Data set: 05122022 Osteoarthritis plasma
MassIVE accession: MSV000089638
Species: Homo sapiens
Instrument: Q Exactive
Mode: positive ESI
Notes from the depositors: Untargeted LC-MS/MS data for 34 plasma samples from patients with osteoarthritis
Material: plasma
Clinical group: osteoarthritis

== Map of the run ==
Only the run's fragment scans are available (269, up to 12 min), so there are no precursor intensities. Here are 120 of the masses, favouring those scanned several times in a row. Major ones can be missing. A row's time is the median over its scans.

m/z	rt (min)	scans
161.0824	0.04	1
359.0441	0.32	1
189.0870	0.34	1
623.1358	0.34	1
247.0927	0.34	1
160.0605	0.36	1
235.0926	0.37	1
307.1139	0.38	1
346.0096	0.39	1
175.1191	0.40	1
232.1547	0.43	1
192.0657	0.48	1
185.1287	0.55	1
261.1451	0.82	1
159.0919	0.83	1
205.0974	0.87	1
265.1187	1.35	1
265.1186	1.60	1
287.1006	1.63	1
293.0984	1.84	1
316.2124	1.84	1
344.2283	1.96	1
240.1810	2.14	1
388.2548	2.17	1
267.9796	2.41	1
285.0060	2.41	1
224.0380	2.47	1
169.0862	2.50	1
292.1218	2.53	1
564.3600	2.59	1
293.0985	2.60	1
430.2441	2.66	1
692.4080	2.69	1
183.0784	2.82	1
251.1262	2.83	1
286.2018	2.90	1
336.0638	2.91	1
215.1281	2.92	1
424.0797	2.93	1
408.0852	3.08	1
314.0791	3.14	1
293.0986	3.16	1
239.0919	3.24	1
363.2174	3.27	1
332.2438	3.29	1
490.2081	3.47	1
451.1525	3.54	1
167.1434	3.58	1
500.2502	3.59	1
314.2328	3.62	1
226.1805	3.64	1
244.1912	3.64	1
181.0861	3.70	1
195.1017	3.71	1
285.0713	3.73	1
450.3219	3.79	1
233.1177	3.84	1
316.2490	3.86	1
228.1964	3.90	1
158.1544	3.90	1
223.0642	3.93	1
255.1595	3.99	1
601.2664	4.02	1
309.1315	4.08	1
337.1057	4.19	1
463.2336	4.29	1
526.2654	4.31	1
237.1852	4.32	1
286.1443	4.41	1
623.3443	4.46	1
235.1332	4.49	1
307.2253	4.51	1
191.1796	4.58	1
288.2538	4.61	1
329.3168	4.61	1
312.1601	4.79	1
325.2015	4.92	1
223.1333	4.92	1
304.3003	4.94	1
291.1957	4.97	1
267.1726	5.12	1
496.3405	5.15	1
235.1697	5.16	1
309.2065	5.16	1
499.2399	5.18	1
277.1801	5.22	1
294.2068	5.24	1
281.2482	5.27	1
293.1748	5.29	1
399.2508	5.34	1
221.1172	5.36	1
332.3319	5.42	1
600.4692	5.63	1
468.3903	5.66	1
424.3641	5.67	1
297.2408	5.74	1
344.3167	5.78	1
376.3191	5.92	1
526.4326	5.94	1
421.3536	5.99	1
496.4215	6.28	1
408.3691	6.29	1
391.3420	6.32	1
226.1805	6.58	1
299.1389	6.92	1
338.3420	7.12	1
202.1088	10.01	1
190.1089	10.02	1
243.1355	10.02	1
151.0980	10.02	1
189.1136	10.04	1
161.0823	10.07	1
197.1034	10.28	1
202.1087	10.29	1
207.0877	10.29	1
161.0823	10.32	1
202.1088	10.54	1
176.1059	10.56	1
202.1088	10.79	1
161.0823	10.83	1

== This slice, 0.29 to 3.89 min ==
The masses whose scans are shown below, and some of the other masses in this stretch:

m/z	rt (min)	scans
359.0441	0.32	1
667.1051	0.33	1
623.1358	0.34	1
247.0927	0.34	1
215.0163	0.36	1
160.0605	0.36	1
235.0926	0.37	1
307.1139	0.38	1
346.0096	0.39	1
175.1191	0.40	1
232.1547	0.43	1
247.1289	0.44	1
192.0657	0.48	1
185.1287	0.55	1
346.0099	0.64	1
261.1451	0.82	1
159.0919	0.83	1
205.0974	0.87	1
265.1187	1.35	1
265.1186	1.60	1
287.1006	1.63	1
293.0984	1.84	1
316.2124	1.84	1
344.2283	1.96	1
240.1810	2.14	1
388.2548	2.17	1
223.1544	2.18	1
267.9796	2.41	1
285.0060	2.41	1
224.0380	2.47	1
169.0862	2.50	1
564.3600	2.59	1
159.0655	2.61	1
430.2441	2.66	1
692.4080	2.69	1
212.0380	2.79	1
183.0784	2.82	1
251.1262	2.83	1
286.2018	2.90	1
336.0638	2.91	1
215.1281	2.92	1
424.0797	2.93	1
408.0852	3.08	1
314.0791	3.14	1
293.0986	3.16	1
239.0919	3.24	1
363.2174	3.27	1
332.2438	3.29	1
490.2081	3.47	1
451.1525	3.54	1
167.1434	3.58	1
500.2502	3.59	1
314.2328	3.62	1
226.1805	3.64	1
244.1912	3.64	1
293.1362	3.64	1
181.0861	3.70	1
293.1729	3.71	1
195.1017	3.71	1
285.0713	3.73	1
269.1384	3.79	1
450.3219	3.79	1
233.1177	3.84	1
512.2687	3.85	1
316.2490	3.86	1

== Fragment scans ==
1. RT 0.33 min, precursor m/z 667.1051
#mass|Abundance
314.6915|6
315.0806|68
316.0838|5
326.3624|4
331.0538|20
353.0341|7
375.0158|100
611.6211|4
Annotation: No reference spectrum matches. Ranked ion formulas (unconfirmed): C30H23N2O16+ 0.13.

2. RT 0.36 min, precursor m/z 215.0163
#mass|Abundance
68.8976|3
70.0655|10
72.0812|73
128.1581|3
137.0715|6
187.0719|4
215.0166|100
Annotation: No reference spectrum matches. Ranked ion formulas (unconfirmed): C4H11N2O4S2+ 0.09.

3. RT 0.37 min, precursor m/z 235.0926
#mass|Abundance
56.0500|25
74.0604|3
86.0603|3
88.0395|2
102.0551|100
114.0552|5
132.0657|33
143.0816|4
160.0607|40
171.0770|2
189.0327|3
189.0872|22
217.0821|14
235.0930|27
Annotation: [M+H]+ of C8H14N2O6, probably Ethylenediaminetriacetic acid, O=C(O)CNCCN(CC(=O)O)CC(=O)O. Confidence 0.71. Class: Carboxylic acids and derivatives.
Annotated peaks:
  235.0930: C8H15N2O6+ (precursor)
  217.0821: C8H13N2O5+ loss of H2O
  189.0872: C7H13N2O4+ loss of CH2O2
  160.0607: C6H10NO4+ loss of C2H5NO2
  143.0816: C6H11N2O2+ loss of C2H4O4
  132.0657: C5H10NO3+
  114.0552: C5H8NO2+
  102.0551: C4H8NO2+
  56.0500: C3H6N+
Chance of each structure for C8H14N2O6 [M+H]+:
  Ethylenediaminetriacetic acid, O=C(O)CNCCN(CC(=O)O)CC(=O)O (0.71)
  not listed (0.29)

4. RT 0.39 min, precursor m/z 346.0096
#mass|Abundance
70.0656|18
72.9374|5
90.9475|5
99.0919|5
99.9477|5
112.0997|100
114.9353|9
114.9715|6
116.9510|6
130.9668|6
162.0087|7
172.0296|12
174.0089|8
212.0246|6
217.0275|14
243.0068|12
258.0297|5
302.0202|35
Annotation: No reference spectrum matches. No confident formula. Losses from the precursor: CO2 to 302.0202. Low-mass fragments fit 99.0919 C5H11N2+, 70.0656 C4H8N+. Possible markers: 70.0656 (proline immonium).

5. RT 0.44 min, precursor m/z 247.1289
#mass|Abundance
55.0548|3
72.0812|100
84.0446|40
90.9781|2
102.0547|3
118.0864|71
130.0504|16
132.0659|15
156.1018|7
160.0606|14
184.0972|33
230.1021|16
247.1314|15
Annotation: [M+H]+ of C10H18N2O5, probably gamma-glutamylvaline, CC(C)C(NC(=O)CCC(N)C(=O)O)C(=O)O. Confidence 0.70. Class: Carboxylic acids and derivatives.
Annotated peaks:
  247.1314: C10H19N2O5+ (precursor)
  230.1021: C10H16NO5+ loss of NH3
  184.0972: C9H14NO3+ loss of CH5NO2
  160.0606: C6H10NO4+ loss of C4H9NO
  156.1018: C8H14NO2+ loss of C2H5NO3
  132.0659: C5H10NO3+
  130.0504: C5H8NO3+
  118.0864: C5H12NO2+
  84.0446: C4H6NO+
  72.0812: C4H10N+ valine immonium
Chance of each structure for C10H18N2O5 [M+H]+:
  gamma-glutamylvaline, CC(C)C(NC(=O)CCC(N)C(=O)O)C(=O)O (0.70)
  2-amino-5-[[(1S)-1-carboxybutyl]amino]-5-oxopentanoic acid, CCCC(NC(=O)CCC(N)C(=O)O)C(=O)O (0.04)
  not listed (0.26)

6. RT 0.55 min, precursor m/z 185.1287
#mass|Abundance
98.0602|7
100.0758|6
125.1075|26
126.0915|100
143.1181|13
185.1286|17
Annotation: [M+H]+ of C9H16N2O2, probably N-[3-(2-oxopyrrolidin-1-yl)propyl]acetamide, CC(=O)NCCCN1CCCC1=O. Confidence 0.77. Class: Pyrrolidines.
Annotated peaks:
  185.1286: C9H17N2O2+ (precursor)
  143.1181: C7H15N2O+ loss of C2H2O
  126.0915: C7H12NO+ loss of C2H5NO
  125.1075: C7H13N2+ loss of C2H4O2
  100.0758: C5H10NO+ loss of C4H7NO
  98.0602: C5H8NO+ loss of C4H9NO
Chance of each structure for C9H16N2O2 [M+H]+:
  N-[3-(2-oxopyrrolidin-1-yl)propyl]acetamide, CC(=O)NCCCN1CCCC1=O (0.77)
  not listed (0.23)

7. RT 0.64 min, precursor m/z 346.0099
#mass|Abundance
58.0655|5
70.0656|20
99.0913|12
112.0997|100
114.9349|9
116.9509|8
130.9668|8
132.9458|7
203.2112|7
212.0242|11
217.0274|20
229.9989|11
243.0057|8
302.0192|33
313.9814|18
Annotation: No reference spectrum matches. No confident formula. Losses from the precursor: CO2 to 302.0192. Low-mass fragments fit 99.0913 C5H11N2+, 70.0656 C4H8N+, 58.0655 C3H8N+. Possible markers: 70.0656 (proline immonium).

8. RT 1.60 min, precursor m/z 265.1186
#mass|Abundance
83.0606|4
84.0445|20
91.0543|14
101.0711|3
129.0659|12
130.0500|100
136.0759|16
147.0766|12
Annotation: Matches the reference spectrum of Phenylacetylglutamine. Formula C13H16N2O4, ion [M+H]+, structure N=C(O)CCC(N=C(O)Cc1ccccc1)C(=O)O. Class: Carboxylic acids and derivatives.
Annotated peaks:
  147.0766: C5H11N2O3+
  136.0759: C8H10NO+
  130.0500: C5H8NO3+
  129.0659: C5H9N2O2+
  101.0711: C4H9N2O+
  91.0543: C7H7+ benzyl/tropylium
  84.0445: C4H6NO+
  83.0606: C4H7N2+

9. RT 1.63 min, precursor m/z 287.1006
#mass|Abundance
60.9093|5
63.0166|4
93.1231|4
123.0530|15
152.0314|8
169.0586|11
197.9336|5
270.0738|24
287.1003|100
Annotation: Elutes with scan 8, and together they fit one molecule, C13H16N2O4, as [M+H]+ there and [M+Na]+ here. [M+Na]+ of C13H16N2O4, probably Phenylacetylglutamine, NC(=O)CCC(NC(=O)Cc1ccccc1)C(=O)O. Confidence 0.79. Class: Carboxylic acids and derivatives.
Annotated peaks:
  287.1003: C13H16N2NaO4+ (precursor)
  270.0738: C13H13NNaO4+ loss of NH3
  169.0586: C5H10N2NaO3+
  152.0314: C5H7NNaO3+
  123.0530: C4H8N2NaO+
Chance of each structure for C13H16N2O4 [M+Na]+:
  Phenylacetylglutamine, NC(=O)CCC(NC(=O)Cc1ccccc1)C(=O)O (0.79)
  not listed (0.21)

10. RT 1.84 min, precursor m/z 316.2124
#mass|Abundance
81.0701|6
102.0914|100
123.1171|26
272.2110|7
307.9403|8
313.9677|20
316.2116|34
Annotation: C16H30NO5+; most likely C16H29NO5 as [M+H]+. No structure assigned. Confidence 0.87.
Annotated peaks:
  316.2116: C16H30NO5+ (precursor)
  123.1171: C9H15+
  102.0914: C5H12NO+
  81.0701: C6H9+
Chance of each structure for C16H29NO5 [M+H]+:
  COC(=O)CCC(=O)OCCN1C(C)(C)CC(O)CC1(C)C (0.11)
  CC1(C)CC(OC(=O)CCCC(=O)O)CC(C)(C)N1CCO (in silico) (0.03)
  COC(=O)CCC(=O)OC1CC(C)(C)N(CCO)C(C)(C)C1 (in silico) (0.03)
  not listed (0.83)

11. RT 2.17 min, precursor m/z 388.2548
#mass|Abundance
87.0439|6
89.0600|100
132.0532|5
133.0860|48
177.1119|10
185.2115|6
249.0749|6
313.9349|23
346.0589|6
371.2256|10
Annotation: [M+NH4]+ of C16H34O9, probably Octaethylene glycol, OCCOCCOCCOCCOCCOCCOCCOCCO. Confidence 0.88. Class: Organooxygen compounds.
Annotated peaks:
  177.1119: C8H17O4+
  133.0860: C6H13O3+
  89.0600: C4H9O2+
  87.0439: C4H7O2+
Chance of each structure for C16H34O9 [M+NH4]+:
  Octaethylene glycol, OCCOCCOCCOCCOCCOCCOCCOCCO (0.88)
  not listed (0.12)

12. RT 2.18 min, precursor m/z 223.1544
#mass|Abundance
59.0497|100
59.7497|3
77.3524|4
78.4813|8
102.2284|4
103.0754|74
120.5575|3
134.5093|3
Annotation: [M+H]+ of C10H22O5, probably Tetraglyme, COCCOCCOCCOCCOC. Confidence 0.78. Class: Organooxygen compounds.
Annotated peaks:
  103.0754: C5H11O2+
  59.0497: C3H7O+
Chance of each structure for C10H22O5 [M+H]+:
  Tetraglyme, COCCOCCOCCOCCOC (0.78)
  not listed (0.22)

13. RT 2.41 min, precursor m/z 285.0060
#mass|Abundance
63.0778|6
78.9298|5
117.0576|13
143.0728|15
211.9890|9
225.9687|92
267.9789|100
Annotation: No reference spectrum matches. No confident formula. Losses from the precursor: NH3 to 267.9789.

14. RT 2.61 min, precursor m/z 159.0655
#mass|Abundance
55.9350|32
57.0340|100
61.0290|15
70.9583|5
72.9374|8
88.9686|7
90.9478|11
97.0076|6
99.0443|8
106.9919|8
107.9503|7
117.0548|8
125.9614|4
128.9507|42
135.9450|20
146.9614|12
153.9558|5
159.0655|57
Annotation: Best ion formula, uncertain: C7H11O4+.

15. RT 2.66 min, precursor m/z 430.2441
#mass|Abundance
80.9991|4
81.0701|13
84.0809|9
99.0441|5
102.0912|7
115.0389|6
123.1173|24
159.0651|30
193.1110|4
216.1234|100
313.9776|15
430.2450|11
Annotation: [M+H]+ of C21H35NO8, probably COC(=O)CCC(=O)OCCN1C(C)(C)CC(OC(=O)CCC(=O)OC)CC1(C)C. Confidence 0.76. Class: Carboxylic acids and derivatives.
Annotated peaks:
  430.2450: C21H36NO8+ (precursor)
  216.1234: C10H18NO4+
  159.0651: C7H11O4+
  123.1173: C9H15+
  115.0389: C5H7O3+
  102.0912: C5H12NO+
  99.0441: C5H7O2+
  84.0809: C5H10N+ tetrahydropyridinium (piperidine type)
  81.0701: C6H9+
Chance of each structure for C21H35NO8 [M+H]+:
  COC(=O)CCC(=O)OCCN1C(C)(C)CC(OC(=O)CCC(=O)OC)CC1(C)C (0.76)
  not listed (0.24)

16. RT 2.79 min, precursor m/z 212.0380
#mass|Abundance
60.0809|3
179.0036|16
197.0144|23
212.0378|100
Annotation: C9H10NO3S+; most likely C9H9NO3S as [M+H]+. No structure assigned. Confidence 0.84.
Annotated peaks:
  212.0378: C9H10NO3S+ (precursor)
  197.0144: C8H7NO3S+•
  179.0036: C8H5NO2S+•
Chance of each structure for C9H9NO3S [M+H]+:
  COc1cccc2c1NC(=O)CS2=O (0.09)
  COc1cc2sc(CO)nc2cc1O (in silico) (0.05)
  not listed (0.86)

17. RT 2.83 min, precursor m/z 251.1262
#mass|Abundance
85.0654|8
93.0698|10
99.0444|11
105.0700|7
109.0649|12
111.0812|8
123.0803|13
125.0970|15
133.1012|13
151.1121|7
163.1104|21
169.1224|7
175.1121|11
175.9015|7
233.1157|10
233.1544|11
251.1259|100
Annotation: Best ion formula, uncertain: C12H20NaO4+. This scan alone may not settle the call. Confidence 0.72.
Annotated peaks:
  251.1259: C12H20NaO4+ (precursor)
  233.1157: C12H18NaO3+ loss of H2O
  175.1121: C12H15O+
  169.1224: C10H17O2+ loss of C2H3NaO2
  163.1104: C9H16NaO+ loss of C3H4O3
  151.1121: C10H15O+
  133.1012: C10H13+
  125.0970: C8H13O+
  123.0803: C8H11O+
  111.0812: C7H11O+
  109.0649: C7H9O+
  105.0700: C8H9+
  99.0444: C5H7O2+
  93.0698: C7H9+
  85.0654: C5H9O+

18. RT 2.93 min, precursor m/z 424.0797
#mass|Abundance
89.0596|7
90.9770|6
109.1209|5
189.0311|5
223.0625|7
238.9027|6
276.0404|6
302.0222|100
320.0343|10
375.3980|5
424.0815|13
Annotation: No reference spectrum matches. Ranked ion formulas (unconfirmed): C23H15NNaO6+ 0.39. Low-mass fragments fit 89.0596 C4H9O2+.

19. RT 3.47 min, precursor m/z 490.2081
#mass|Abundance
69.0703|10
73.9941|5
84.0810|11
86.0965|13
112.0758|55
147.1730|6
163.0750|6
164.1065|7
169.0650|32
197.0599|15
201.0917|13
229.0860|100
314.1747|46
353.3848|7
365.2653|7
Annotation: C25H32NO9+; most likely C25H31NO9 as [M+H]+. No structure assigned. Confidence 0.88. Class: Organooxygen compounds.
Annotated peaks:
  314.1747: C19H24NO3+
  229.0860: C14H13O3+
  201.0917: C13H13O2+
  197.0599: C13H9O2+
  169.0650: C12H9O+
  164.1065: C10H14NO+
  163.0750: C10H11O2+
  112.0758: C6H10NO+
  86.0965: C5H12N+
  84.0810: C5H10N+
  69.0703: C5H9+
Chance of each structure for C25H31NO9 [M+H]+:
  COc1cc(C=CC=CC=CC(=O)N2CCCCC2)ccc1OC1OC(C(=O)O)C(O)C(O)C1O (in silico) (0.15)
  not listed (0.85)

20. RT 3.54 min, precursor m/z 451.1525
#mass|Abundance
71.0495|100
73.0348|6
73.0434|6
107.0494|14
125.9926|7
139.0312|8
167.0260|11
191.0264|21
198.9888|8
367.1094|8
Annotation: [M+H]+ of C23H27ClO7, probably Empagliflozin, OCC1OC(c2ccc(Cl)c(Cc3ccc(OC4CCOC4)cc3)c2)C(O)C(O)C1O. Confidence 0.71. Class: Organooxygen compounds.
Annotated peaks:
  367.1094: C22H20ClO3+
  191.0264: C11H8ClO+
  167.0260: C9H8ClO+
  139.0312: C8H8Cl+
  107.0494: C7H7O+ hydroxybenzyl
  71.0495: C4H7O+
Chance of each structure for C23H27ClO7 [M+H]+:
  Empagliflozin, OCC1OC(c2ccc(Cl)c(Cc3ccc(OC4CCOC4)cc3)c2)C(O)C(O)C1O (0.71)
  OCC(O)C1OC(c2ccc(Cl)c(Cc3ccc(OC4CCOC4)cc3)c2)C(O)C1O (0.10)
  not listed (0.19)

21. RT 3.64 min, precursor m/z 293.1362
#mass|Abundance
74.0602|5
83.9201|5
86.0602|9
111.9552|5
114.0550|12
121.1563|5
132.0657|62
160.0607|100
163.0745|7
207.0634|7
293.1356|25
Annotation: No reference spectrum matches. No confident formula. Low-mass fragments fit 160.0607 C6H10NO4+, 132.0657 C5H10NO3+, 114.0550 C5H8NO2+, 86.0602 C4H8NO+.

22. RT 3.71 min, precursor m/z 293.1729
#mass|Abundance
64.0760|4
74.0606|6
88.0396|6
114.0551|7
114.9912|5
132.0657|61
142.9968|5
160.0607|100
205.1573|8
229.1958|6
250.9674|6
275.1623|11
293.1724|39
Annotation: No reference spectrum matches. No confident formula. Losses from the precursor: H2O to 275.1623. Low-mass fragments fit 160.0607 C6H10NO4+, 114.0551 C5H8NO2+, 88.0396 C3H6NO2+, 74.0606 C3H8NO+.

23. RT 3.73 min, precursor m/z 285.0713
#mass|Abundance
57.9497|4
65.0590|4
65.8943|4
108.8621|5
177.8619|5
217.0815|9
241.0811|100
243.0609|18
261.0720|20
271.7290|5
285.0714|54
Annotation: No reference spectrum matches. Ranked ion formulas (unconfirmed): C14H18ClO2S+ 0.31; C13H18O3PS+ 0.08. Losses from the precursor: C2H2O to 243.0609, CO2 to 241.0811.

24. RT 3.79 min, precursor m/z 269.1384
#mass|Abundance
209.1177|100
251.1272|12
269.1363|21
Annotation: C14H21O5+; most likely C14H20O5 as [M+H]+. No structure assigned. Confidence 0.82.
Annotated peaks:
  269.1363: C14H21O5+ (precursor)
  251.1272: C14H19O4+ loss of H2O
  209.1177: C12H17O3+ loss of C2H4O2
Chance of each structure for C14H20O5 [M+H]+:
  CCCCCc1oc(CCC(=O)O)c(C(=O)O)c1C (0.35)
  1-(2,4,5-trimethoxyphenyl)propyl acetate, CCC(OC(C)=O)c1cc(OC)c(OC)cc1OC (0.04)
  not listed (0.61)

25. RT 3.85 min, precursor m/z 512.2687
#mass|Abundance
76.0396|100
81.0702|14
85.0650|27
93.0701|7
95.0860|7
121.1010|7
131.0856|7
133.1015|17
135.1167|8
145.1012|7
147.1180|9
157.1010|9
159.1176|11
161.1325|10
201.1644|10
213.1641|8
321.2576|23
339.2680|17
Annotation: C26H42NO7S+; most likely C26H41NO7S as [M+H]+. No structure assigned. Confidence 0.71. Class: Steroids and steroid derivatives.
Annotated peaks:
  339.2680: C24H35O+
  321.2576: C24H33+
  213.1641: C16H21+
  201.1644: C15H21+
  161.1325: C12H17+
  159.1176: C12H15+
  157.1010: C12H13+
  145.1012: C11H13+
  135.1167: C10H15+
  133.1015: C10H13+
  131.0856: C10H11+
  121.1010: C9H13+
  95.0860: C7H11+
  93.0701: C7H9+
  85.0650: C5H9O+
  81.0702: C6H9+
  76.0396: C2H6NO2+
Chance of each structure:
  CC(CCC(=O)NCC(=O)O)C1CCC2C3CC=C4CC(OS(=O)(=O)O)CCC4(C)C3CCC12C as [M+H]+ (0.27)
  CC(CCC(=O)NCC(=O)O)C1CCC2C3C(O)CC4CC(OS(=O)(=O)O)CCC4(C)C3CCC12C as [M+H-H2O]+ (0.05)
  not listed (0.68)

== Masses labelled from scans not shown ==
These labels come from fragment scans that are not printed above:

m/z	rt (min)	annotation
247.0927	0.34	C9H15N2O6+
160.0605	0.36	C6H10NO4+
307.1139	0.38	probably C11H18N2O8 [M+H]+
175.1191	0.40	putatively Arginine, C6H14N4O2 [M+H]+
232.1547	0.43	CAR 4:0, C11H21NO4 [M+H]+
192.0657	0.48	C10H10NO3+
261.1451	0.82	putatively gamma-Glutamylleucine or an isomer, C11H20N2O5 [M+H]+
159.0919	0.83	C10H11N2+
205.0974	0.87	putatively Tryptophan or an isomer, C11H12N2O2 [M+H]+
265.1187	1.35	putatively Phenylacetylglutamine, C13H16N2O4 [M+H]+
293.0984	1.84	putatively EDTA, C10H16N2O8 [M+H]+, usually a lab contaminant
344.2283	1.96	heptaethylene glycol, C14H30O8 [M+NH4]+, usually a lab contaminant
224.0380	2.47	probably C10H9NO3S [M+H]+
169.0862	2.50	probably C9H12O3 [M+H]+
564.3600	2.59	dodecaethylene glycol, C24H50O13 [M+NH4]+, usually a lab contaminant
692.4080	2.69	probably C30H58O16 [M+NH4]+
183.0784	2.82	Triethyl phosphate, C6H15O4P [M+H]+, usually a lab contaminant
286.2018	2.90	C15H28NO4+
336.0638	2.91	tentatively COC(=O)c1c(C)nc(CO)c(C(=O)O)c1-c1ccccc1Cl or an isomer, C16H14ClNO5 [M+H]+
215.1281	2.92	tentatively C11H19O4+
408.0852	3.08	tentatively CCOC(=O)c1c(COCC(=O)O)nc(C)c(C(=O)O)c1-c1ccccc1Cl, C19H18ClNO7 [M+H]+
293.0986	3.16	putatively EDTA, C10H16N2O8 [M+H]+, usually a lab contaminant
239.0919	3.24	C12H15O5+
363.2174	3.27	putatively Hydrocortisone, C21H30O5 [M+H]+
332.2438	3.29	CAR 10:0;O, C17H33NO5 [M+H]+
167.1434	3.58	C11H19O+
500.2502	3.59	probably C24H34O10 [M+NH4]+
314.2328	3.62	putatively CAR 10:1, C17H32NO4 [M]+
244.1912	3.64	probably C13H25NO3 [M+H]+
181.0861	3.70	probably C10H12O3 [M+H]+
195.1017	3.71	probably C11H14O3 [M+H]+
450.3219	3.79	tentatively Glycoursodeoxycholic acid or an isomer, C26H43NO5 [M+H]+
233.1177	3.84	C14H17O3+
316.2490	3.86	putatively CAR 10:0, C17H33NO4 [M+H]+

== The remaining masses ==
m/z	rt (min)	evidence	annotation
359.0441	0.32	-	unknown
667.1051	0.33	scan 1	unknown
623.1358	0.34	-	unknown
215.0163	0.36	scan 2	unknown
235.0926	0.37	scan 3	likely Ethylenediaminetriacetic acid, C8H14N2O6 [M+H]+
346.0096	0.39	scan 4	unknown
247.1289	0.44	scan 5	likely gamma-glutamylvaline, C10H18N2O5 [M+H]+
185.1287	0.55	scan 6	likely N-[3-(2-oxopyrrolidin-1-yl)propyl]acetamide, C9H16N2O2 [M+H]+
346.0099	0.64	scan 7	unknown
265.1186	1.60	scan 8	putatively Phenylacetylglutamine, C13H16N2O4 [M+H]+
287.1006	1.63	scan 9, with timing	probably [M+Na]+ of the molecule that gives 265.1186 (putatively Phenylacetylglutamine)
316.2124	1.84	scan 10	probably C16H29NO5 [M+H]+
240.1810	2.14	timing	probably [M+NH4]+ of the molecule that gives 223.1544 (likely Tetraglyme), usually a lab contaminant
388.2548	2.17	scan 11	likely Octaethylene glycol, C16H34O9 [M+NH4]+, usually a lab contaminant
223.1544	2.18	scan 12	likely Tetraglyme, C10H22O5 [M+H]+, usually a lab contaminant
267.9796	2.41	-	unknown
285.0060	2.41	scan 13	unknown
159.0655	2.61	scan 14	tentatively C7H11O4+
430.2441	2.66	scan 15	likely COC(=O)CCC(=O)OCCN1C(C)(C)CC(OC(=O)CCC(=O)OC)CC1(C)C, C21H35NO8 [M+H]+, usually a lab contaminant
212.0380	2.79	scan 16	probably C9H9NO3S [M+H]+
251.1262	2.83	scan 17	tentatively C12H20NaO4+
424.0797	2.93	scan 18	unknown
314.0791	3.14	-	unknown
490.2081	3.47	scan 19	probably C25H31NO9 [M+H]+
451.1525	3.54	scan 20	likely Empagliflozin, C23H27ClO7 [M+H]+
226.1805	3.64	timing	probably [M+H-H2O]+ of the molecule that gives 244.1912 (C13H25NO3)
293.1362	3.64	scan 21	unknown
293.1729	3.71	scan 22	unknown
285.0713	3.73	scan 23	unknown
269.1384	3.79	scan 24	probably C14H20O5 [M+H]+
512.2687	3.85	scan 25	probably C26H41NO7S [M+H]+

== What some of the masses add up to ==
- At 1.60 min, 2 masses probably come from one molecule, putatively Phenylacetylglutamine (C13H16N2O4): 265.1186 [M+H]+ and 287.1006 [M+Na]+.
- At 2.18 min, 2 masses probably come from one molecule, likely Tetraglyme (C10H22O5), usually a lab contaminant: 223.1544 [M+H]+ and 240.1810 [M+NH4]+.
- At 3.64 min, 2 masses probably come from one molecule, C13H25NO3: 244.1912 [M+H]+ and 226.1805 [M+H-H2O]+.